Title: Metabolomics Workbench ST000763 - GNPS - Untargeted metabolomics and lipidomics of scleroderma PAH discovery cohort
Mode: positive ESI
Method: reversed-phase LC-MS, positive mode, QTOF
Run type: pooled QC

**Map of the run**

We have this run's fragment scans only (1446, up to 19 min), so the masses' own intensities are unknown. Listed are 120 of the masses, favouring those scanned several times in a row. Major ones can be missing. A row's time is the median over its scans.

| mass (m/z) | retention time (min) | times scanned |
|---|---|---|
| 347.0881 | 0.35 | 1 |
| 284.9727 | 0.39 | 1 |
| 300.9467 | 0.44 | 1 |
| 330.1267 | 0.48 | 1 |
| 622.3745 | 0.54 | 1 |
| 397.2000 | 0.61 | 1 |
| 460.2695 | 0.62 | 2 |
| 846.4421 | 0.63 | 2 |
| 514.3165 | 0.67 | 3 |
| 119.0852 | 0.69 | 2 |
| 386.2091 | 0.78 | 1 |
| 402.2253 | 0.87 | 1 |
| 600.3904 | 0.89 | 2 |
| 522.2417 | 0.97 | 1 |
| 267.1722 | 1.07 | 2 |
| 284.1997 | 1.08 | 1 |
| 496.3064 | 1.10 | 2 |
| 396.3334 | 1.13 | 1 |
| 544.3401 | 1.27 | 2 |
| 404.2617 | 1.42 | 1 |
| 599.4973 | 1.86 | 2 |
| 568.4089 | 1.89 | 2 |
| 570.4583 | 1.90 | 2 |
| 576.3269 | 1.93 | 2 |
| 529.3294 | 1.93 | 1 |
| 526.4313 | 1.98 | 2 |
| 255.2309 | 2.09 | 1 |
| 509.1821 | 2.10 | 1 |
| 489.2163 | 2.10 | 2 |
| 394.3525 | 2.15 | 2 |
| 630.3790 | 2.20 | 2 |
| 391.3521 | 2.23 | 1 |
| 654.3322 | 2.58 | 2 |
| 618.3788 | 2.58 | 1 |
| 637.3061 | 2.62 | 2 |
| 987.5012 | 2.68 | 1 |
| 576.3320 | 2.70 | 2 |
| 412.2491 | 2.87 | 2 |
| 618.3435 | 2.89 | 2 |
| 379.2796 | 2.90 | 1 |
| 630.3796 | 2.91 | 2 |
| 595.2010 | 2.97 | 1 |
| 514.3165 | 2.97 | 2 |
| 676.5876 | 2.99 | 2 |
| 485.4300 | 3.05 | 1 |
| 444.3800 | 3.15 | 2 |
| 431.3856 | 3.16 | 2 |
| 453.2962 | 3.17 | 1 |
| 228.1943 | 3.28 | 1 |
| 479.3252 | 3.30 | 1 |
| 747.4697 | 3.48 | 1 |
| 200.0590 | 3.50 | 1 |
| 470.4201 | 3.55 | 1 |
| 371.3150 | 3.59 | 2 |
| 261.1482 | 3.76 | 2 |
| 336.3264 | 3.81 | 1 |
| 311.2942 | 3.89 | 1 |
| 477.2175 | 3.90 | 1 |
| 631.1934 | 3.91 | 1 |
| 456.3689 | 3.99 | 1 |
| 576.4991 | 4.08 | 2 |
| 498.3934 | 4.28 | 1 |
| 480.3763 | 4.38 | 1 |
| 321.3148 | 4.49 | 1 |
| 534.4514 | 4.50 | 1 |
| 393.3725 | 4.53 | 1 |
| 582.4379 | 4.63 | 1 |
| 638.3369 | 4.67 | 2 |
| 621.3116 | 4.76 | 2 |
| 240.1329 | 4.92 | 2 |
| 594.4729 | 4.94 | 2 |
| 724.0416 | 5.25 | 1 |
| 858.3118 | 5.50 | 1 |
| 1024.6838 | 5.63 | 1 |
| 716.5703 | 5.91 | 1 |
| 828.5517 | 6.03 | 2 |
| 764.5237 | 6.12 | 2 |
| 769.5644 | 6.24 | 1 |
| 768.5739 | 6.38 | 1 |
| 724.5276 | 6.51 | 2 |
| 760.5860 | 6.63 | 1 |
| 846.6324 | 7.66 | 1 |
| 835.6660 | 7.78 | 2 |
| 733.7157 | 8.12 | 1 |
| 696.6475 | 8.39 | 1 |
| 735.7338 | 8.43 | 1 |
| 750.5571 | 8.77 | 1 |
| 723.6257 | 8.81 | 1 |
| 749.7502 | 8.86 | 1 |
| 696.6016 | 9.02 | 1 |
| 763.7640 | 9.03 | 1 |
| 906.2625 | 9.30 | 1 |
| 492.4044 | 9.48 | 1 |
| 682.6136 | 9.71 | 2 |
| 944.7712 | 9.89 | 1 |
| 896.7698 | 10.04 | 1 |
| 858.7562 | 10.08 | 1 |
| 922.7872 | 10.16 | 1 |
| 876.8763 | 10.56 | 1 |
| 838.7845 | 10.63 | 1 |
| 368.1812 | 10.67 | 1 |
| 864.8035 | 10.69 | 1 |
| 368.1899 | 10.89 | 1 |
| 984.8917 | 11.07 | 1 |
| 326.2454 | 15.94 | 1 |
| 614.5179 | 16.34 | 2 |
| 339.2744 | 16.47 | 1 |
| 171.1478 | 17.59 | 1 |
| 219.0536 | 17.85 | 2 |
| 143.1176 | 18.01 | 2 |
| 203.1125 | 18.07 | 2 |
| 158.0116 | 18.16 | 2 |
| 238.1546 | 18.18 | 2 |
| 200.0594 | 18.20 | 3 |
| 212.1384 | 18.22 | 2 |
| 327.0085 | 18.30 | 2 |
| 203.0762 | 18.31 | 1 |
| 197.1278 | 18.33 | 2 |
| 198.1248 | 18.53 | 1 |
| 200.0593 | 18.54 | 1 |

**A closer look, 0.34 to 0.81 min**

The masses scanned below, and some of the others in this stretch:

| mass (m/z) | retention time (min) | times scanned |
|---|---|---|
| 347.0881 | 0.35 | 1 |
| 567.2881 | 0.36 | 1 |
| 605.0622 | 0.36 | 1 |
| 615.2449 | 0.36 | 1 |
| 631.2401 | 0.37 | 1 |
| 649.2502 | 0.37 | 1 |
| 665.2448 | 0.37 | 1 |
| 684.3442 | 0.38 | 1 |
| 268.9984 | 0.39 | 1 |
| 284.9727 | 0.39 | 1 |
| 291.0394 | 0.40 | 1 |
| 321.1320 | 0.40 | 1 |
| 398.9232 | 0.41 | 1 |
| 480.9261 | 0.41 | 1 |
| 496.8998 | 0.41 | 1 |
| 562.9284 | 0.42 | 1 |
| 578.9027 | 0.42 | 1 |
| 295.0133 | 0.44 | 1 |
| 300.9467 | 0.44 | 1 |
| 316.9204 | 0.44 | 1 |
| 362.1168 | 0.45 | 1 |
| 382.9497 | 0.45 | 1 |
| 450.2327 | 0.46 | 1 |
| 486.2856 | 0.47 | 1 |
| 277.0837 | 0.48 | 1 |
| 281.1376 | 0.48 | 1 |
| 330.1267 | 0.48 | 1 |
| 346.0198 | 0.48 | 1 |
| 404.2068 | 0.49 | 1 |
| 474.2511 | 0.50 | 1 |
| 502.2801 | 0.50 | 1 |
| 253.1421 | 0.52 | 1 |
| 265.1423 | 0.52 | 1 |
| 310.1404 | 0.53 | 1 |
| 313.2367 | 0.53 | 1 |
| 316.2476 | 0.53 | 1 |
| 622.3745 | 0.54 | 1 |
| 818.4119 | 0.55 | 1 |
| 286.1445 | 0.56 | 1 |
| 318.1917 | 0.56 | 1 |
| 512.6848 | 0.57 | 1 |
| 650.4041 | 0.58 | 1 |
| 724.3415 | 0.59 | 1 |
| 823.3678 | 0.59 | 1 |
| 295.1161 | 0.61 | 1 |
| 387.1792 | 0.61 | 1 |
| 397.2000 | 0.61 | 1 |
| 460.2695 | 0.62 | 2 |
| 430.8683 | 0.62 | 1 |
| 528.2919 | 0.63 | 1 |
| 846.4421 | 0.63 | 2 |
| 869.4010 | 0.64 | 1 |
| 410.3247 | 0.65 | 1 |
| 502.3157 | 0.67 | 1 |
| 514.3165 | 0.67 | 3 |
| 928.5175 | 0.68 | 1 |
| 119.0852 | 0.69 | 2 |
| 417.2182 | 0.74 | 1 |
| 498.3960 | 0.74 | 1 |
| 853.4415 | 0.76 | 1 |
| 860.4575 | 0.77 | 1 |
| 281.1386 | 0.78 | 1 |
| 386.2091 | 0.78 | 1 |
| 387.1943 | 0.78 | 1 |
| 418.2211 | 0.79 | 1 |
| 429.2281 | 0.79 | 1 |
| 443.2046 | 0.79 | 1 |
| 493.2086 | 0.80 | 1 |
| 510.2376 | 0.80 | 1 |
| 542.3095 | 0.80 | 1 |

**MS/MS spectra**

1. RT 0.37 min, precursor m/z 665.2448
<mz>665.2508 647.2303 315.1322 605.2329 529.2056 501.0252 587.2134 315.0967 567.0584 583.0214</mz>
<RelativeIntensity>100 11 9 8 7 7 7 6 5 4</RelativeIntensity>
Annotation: Formula: undetermined. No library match.

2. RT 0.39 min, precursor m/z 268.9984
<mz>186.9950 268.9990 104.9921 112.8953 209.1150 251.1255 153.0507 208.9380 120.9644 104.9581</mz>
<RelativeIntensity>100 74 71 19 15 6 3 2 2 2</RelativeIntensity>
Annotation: Reads as salt cluster ion (C6H9O6Na4+). Confidence 0.97.

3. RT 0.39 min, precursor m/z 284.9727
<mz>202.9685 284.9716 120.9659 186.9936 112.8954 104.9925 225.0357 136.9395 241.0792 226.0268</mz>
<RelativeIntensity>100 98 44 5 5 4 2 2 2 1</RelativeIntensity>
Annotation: Reads as inorganic or metal-containing ion. Confidence 0.80.

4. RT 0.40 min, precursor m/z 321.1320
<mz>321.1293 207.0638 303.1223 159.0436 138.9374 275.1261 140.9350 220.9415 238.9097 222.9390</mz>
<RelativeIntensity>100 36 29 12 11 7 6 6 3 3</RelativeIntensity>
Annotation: Mass differences fit H2O to 303.1223, CH2O2 to 275.1261. Tentative formulas, best first: C16H18N4NaO2+, score 0.09. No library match.

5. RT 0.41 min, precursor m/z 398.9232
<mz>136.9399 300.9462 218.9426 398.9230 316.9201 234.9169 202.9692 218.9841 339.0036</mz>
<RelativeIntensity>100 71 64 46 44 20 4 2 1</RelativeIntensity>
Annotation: Reads as inorganic or metal-containing ion. Confidence 0.80.

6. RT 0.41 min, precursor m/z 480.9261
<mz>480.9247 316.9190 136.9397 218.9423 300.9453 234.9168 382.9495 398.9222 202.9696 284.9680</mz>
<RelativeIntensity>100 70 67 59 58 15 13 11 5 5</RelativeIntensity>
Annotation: Reads as inorganic or metal-containing ion. Confidence 0.80.

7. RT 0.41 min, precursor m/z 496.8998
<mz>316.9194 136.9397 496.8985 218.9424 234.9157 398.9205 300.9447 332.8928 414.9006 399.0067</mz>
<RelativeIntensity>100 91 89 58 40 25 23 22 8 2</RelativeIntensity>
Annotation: Reads as inorganic or metal-containing ion. Confidence 0.80.

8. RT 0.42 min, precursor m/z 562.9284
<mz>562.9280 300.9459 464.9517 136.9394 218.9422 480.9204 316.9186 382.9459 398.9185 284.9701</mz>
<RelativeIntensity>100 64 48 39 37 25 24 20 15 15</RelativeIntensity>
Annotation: Reads as inorganic or metal-containing ion. Confidence 0.80.

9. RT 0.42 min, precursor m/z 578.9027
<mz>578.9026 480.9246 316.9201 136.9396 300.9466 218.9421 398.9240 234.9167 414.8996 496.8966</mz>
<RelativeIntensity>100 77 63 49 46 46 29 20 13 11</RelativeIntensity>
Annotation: Reads as inorganic or metal-containing ion. Confidence 0.80.

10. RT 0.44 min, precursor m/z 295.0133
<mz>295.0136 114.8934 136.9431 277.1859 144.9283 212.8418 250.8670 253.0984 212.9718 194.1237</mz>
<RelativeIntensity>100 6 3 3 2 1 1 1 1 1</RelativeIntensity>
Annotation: Reads as inorganic or metal-containing ion. Confidence 0.80.

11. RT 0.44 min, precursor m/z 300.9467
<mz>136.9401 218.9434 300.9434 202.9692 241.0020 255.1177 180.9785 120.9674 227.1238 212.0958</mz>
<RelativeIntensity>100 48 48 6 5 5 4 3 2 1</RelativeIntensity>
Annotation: Reads as inorganic or metal-containing ion. Confidence 0.80.

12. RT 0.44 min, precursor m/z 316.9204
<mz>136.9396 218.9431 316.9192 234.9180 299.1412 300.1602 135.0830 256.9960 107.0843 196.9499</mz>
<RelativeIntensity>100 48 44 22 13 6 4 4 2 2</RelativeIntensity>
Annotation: Reads as salt cluster ion (C4H9O8PNaK2+). Confidence 0.97.

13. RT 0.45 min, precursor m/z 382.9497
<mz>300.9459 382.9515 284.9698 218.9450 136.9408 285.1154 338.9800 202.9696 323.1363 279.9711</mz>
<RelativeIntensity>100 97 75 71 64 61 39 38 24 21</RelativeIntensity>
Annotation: Reads as inorganic or metal-containing ion. Confidence 0.80.

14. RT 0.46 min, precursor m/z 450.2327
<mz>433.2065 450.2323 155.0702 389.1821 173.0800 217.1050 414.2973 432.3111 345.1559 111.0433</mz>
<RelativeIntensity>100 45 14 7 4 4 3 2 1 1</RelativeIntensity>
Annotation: Likely 1,4,7,14,17,20-hexaoxacyclohexacosane-8,13,21,26-tetrone, O=C1CCCCC(=O)OCCOCCOC(=O)CCCCC(=O)OCCOCCO1 (C20H32O10, [M+NH4]+). Confidence 0.74. Likely class: Carboxylic acids and derivatives.
Peak formulas, by exact mass:
- 450.2323 = C20H36NO10+ (precursor)
- 433.2065 = C20H33O10+
- 389.1821 = C18H29O9+
- 173.0800 = C8H13O4+
- 155.0702 = C8H11O3+
Candidates for C20H32O10 [M+NH4]+, with the chance of each:
- 1,4,7,14,17,20-hexaoxacyclohexacosane-8,13,21,26-tetrone, O=C1CCCCC(=O)OCCOCCOC(=O)CCCCC(=O)OCCOCCO1: 74%
- other: 26%

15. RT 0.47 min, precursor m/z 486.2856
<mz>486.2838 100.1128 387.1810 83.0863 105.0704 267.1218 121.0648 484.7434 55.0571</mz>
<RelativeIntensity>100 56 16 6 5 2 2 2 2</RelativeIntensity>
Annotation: Tentative formulas, best first: C28H40NO6+, score 0.81. If C28H40NO6+: fragments: 387.1810 C22H27O6+, 105.0704 C8H9+, 100.1128 C6H14N+, 83.0863 C6H11+. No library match.

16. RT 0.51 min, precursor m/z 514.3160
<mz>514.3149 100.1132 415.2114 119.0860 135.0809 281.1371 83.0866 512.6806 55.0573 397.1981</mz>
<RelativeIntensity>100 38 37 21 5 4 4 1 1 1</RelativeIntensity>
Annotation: Small ions: 135.0809 C9H11O+, 119.0860 C9H11+. Formula: undetermined. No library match.

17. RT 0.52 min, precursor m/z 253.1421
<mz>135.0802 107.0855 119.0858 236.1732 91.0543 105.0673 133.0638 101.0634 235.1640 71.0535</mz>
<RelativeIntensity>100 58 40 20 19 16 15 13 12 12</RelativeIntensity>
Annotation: Small ions: 119.0858 C9H11+, 107.0855 C8H11+, 91.0543 C7H7+. Formula: undetermined. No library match.

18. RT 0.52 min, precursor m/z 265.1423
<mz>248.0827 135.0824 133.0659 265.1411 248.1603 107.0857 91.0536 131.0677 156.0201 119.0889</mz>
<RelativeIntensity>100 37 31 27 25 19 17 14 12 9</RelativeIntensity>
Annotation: The ion is C15H21O4+. A better scan would help confirm this.

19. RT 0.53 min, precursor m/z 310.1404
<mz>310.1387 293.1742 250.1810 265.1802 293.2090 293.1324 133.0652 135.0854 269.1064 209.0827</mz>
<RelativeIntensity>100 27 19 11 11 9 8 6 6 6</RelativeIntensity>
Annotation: Formula: undetermined. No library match.

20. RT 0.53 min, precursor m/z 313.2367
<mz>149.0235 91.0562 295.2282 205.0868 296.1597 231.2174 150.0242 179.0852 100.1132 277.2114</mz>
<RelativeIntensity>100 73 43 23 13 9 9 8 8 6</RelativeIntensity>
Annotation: Tentative composition C18H33O4+. Another ion of the same compound would help confirm this.

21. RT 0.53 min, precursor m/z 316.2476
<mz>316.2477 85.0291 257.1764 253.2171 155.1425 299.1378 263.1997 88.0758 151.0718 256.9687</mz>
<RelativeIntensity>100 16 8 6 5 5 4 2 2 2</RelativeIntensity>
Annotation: The ion is C17H34NO4+. Confidence 0.99. Likely class: Fatty Acyls.
Peak formulas, by exact mass:
- 316.2477 = C17H34NO4+ (precursor)
- 263.1997 = C17H27O2+
- 253.2171 = C16H29O2+
- 155.1425 = C10H19O+
- 88.0758 = C4H10NO+
- 85.0291 = C4H5O2+

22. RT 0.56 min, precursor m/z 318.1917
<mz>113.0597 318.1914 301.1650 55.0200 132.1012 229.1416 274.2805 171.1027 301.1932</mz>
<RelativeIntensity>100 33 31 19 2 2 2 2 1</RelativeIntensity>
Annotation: Mass differences fit NH3 to 301.1650. Tentative formulas, best first: C15H28NO6+, score 0.81. If C15H28NO6+: fragments: 301.1650 C15H25O6+, 113.0597 C6H9O2+. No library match.

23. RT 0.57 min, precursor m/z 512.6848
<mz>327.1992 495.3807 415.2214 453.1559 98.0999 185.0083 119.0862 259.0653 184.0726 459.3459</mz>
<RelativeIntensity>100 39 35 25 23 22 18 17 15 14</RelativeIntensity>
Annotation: Small ions: 119.0862 C9H11+. Formula: undetermined. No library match.

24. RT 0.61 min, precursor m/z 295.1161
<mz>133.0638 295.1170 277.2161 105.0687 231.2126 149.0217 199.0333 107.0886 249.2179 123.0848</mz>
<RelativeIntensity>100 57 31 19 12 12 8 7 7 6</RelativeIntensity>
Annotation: The ion is C15H19O6+. A better scan would help confirm this. Confidence 0.91.
Peak formulas, by exact mass:
- 295.1170 = C15H19O6+ (precursor)
- 133.0638 = C9H9O+

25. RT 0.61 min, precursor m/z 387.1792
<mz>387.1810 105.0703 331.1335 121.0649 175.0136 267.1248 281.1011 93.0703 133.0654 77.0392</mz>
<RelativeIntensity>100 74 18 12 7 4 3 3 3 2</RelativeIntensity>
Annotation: Tentatively Cc1ccc(C2OC3COC(c4ccc(C)cc4)OC3C(C(O)CO)O2)cc1 (C22H26O6, [M+H]+). Confidence 0.51.
Peak formulas, by exact mass:
- 387.1810 = C22H27O6+ (precursor)
- 281.1011 = C14H17O6+
- 121.0649 = C8H9O+
- 105.0703 = C8H9+
- 93.0703 = C7H9+
Candidates for C22H26O6 [M+H]+, with the chance of each:
- Cc1ccc(C2OC3COC(c4ccc(C)cc4)OC3C(C(O)CO)O2)cc1: 51%
- Cc1ccc(C2OCC(C(O)C(O)C3COC(c4ccc(C)cc4)O3)O2)cc1: 5%
- other: 44%

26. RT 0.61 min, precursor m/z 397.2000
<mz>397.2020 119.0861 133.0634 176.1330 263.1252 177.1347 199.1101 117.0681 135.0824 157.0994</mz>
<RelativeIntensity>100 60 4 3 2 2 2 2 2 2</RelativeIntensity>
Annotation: The ion is C24H29O5+. A better scan would help confirm this. Confidence 0.94.
Peak formulas, by exact mass:
- 397.2020 = C24H29O5+ (precursor)
- 119.0861 = C9H11+
Candidates for C24H30O6 [M+H-H2O]+, with the chance of each:
- Dimethyldibenzylidene sorbitol, Cc1ccc(C2OC3COC(c4ccc(C)c(C)c4)OC3C(C(O)CO)O2)cc1C: 17%
- Cc1ccc(C)c(C2OC3COC(c4cc(C)ccc4C)OC3C(C(O)CO)O2)c1: 6%
- other: 77%

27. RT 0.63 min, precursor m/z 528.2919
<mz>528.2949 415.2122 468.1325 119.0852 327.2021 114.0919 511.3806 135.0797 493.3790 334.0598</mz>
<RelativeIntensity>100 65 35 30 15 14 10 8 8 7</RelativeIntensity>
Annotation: Small ions: 119.0852 C9H11+, 114.0919 C6H12NO+. Formula: undetermined. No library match.

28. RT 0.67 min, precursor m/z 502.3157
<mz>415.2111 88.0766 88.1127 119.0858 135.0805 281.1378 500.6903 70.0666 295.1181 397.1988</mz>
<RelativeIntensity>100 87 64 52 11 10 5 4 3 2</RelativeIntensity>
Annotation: Small ions: 135.0805 C9H11O+, 119.0858 C9H11+, 88.1127 C5H14N+. Formula: undetermined. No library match.

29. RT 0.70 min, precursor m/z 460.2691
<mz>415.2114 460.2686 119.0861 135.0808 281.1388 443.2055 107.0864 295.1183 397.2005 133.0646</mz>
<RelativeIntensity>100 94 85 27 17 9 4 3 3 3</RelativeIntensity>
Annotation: Tentative composition C26H38NO6+. Confidence 0.59.
Peak formulas, by exact mass:
- 460.2686 = C26H38NO6+ (precursor)
- 415.2114 = C24H31O6+
- 281.1388 = C15H21O5+
- 135.0808 = C9H11O+
- 119.0861 = C9H11+
- 107.0864 = C8H11+

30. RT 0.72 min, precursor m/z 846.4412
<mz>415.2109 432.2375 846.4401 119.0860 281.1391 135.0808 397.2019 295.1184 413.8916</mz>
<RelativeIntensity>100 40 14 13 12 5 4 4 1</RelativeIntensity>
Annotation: Small ions: 135.0808 C9H11O+, 119.0860 C9H11+. Formula: undetermined. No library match.

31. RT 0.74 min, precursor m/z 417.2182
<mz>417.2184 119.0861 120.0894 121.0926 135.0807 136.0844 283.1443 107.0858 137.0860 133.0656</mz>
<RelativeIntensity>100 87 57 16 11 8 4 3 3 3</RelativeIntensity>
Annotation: Ion C23H30FN2O4+; neutral C23H29FN2O4, RDBE 10; structure open.

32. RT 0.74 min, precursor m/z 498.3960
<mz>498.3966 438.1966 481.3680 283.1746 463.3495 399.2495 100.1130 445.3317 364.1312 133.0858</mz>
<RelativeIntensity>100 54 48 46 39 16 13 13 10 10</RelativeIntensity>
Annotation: Mass differences fit NH3 to 481.3680. Formula: undetermined. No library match.

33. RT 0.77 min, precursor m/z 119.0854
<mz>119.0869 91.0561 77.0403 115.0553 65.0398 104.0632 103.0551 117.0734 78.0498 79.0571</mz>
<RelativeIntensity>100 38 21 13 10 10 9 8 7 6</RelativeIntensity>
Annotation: Tentative composition C9H11+. May be an in-source fragment.

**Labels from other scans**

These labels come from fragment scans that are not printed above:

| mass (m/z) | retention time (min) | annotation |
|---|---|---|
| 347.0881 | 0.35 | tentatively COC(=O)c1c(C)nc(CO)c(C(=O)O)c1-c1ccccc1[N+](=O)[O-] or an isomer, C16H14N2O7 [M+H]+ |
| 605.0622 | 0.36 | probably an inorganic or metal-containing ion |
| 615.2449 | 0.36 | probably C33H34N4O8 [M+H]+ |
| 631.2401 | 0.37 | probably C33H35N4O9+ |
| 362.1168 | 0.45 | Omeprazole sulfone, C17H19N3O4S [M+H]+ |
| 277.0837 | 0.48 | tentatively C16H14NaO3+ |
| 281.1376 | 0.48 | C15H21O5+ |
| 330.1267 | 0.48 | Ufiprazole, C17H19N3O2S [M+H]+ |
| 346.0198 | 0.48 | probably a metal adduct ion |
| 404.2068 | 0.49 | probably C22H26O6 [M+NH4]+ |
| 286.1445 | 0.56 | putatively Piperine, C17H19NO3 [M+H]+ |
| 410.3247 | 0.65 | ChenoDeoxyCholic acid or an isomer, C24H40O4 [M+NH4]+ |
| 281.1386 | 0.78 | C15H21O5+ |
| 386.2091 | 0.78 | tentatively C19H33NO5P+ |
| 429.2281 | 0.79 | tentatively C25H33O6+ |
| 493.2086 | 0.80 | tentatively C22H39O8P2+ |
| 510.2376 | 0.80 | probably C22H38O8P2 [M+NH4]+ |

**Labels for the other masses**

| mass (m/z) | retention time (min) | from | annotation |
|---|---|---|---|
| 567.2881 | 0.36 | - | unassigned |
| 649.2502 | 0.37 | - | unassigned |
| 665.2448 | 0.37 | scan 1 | unassigned |
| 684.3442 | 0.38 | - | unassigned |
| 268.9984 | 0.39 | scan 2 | probably a salt cluster ion |
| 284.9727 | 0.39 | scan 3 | probably an inorganic or metal-containing ion |
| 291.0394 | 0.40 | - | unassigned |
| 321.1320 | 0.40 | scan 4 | unassigned |
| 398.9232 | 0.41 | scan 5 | probably an inorganic or metal-containing ion |
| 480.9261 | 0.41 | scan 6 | probably an inorganic or metal-containing ion |
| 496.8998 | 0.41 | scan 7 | probably an inorganic or metal-containing ion |
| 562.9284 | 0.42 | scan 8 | probably an inorganic or metal-containing ion |
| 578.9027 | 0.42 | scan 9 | probably an inorganic or metal-containing ion |
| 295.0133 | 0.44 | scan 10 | probably an inorganic or metal-containing ion |
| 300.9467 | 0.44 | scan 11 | probably an inorganic or metal-containing ion |
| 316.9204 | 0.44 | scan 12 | probably a salt cluster ion |
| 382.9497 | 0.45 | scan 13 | probably an inorganic or metal-containing ion |
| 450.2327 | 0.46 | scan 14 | likely 1,4,7,14,17,20-hexaoxacyclohexacosane-8,13,21,26-tetrone, C20H32O10 [M+NH4]+, usually a lab contaminant |
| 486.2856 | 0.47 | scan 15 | unassigned |
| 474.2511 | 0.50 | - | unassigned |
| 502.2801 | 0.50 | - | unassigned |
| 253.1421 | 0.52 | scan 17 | unassigned |
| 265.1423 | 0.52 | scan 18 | probably C15H21O4+ |
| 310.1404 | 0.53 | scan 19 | unassigned |
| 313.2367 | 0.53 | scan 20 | tentatively C18H33O4+ |
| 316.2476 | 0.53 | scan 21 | C17H34NO4+ |
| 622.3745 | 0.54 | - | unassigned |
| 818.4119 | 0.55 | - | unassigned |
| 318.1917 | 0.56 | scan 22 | unassigned |
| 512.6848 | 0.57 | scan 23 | unassigned |
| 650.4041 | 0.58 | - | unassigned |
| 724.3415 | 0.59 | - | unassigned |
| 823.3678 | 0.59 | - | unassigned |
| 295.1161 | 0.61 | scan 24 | probably C15H19O6+ |
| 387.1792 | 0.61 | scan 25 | tentatively Cc1ccc(C2OC3COC(c4ccc(C)cc4)OC3C(C(O)CO)O2)cc1, C22H26O6 [M+H]+ |
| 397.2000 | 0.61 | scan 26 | probably C24H29O5+ |
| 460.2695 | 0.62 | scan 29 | tentatively C26H38NO6+ |
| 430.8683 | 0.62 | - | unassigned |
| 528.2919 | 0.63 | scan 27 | unassigned |
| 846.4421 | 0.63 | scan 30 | unassigned |
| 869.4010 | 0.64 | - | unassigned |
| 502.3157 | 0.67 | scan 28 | unassigned |
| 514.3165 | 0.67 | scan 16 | unassigned |
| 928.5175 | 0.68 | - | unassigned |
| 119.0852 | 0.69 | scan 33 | tentatively C9H11+ |
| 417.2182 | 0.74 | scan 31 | C23H30FN2O4+ |
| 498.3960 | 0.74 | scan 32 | unassigned |
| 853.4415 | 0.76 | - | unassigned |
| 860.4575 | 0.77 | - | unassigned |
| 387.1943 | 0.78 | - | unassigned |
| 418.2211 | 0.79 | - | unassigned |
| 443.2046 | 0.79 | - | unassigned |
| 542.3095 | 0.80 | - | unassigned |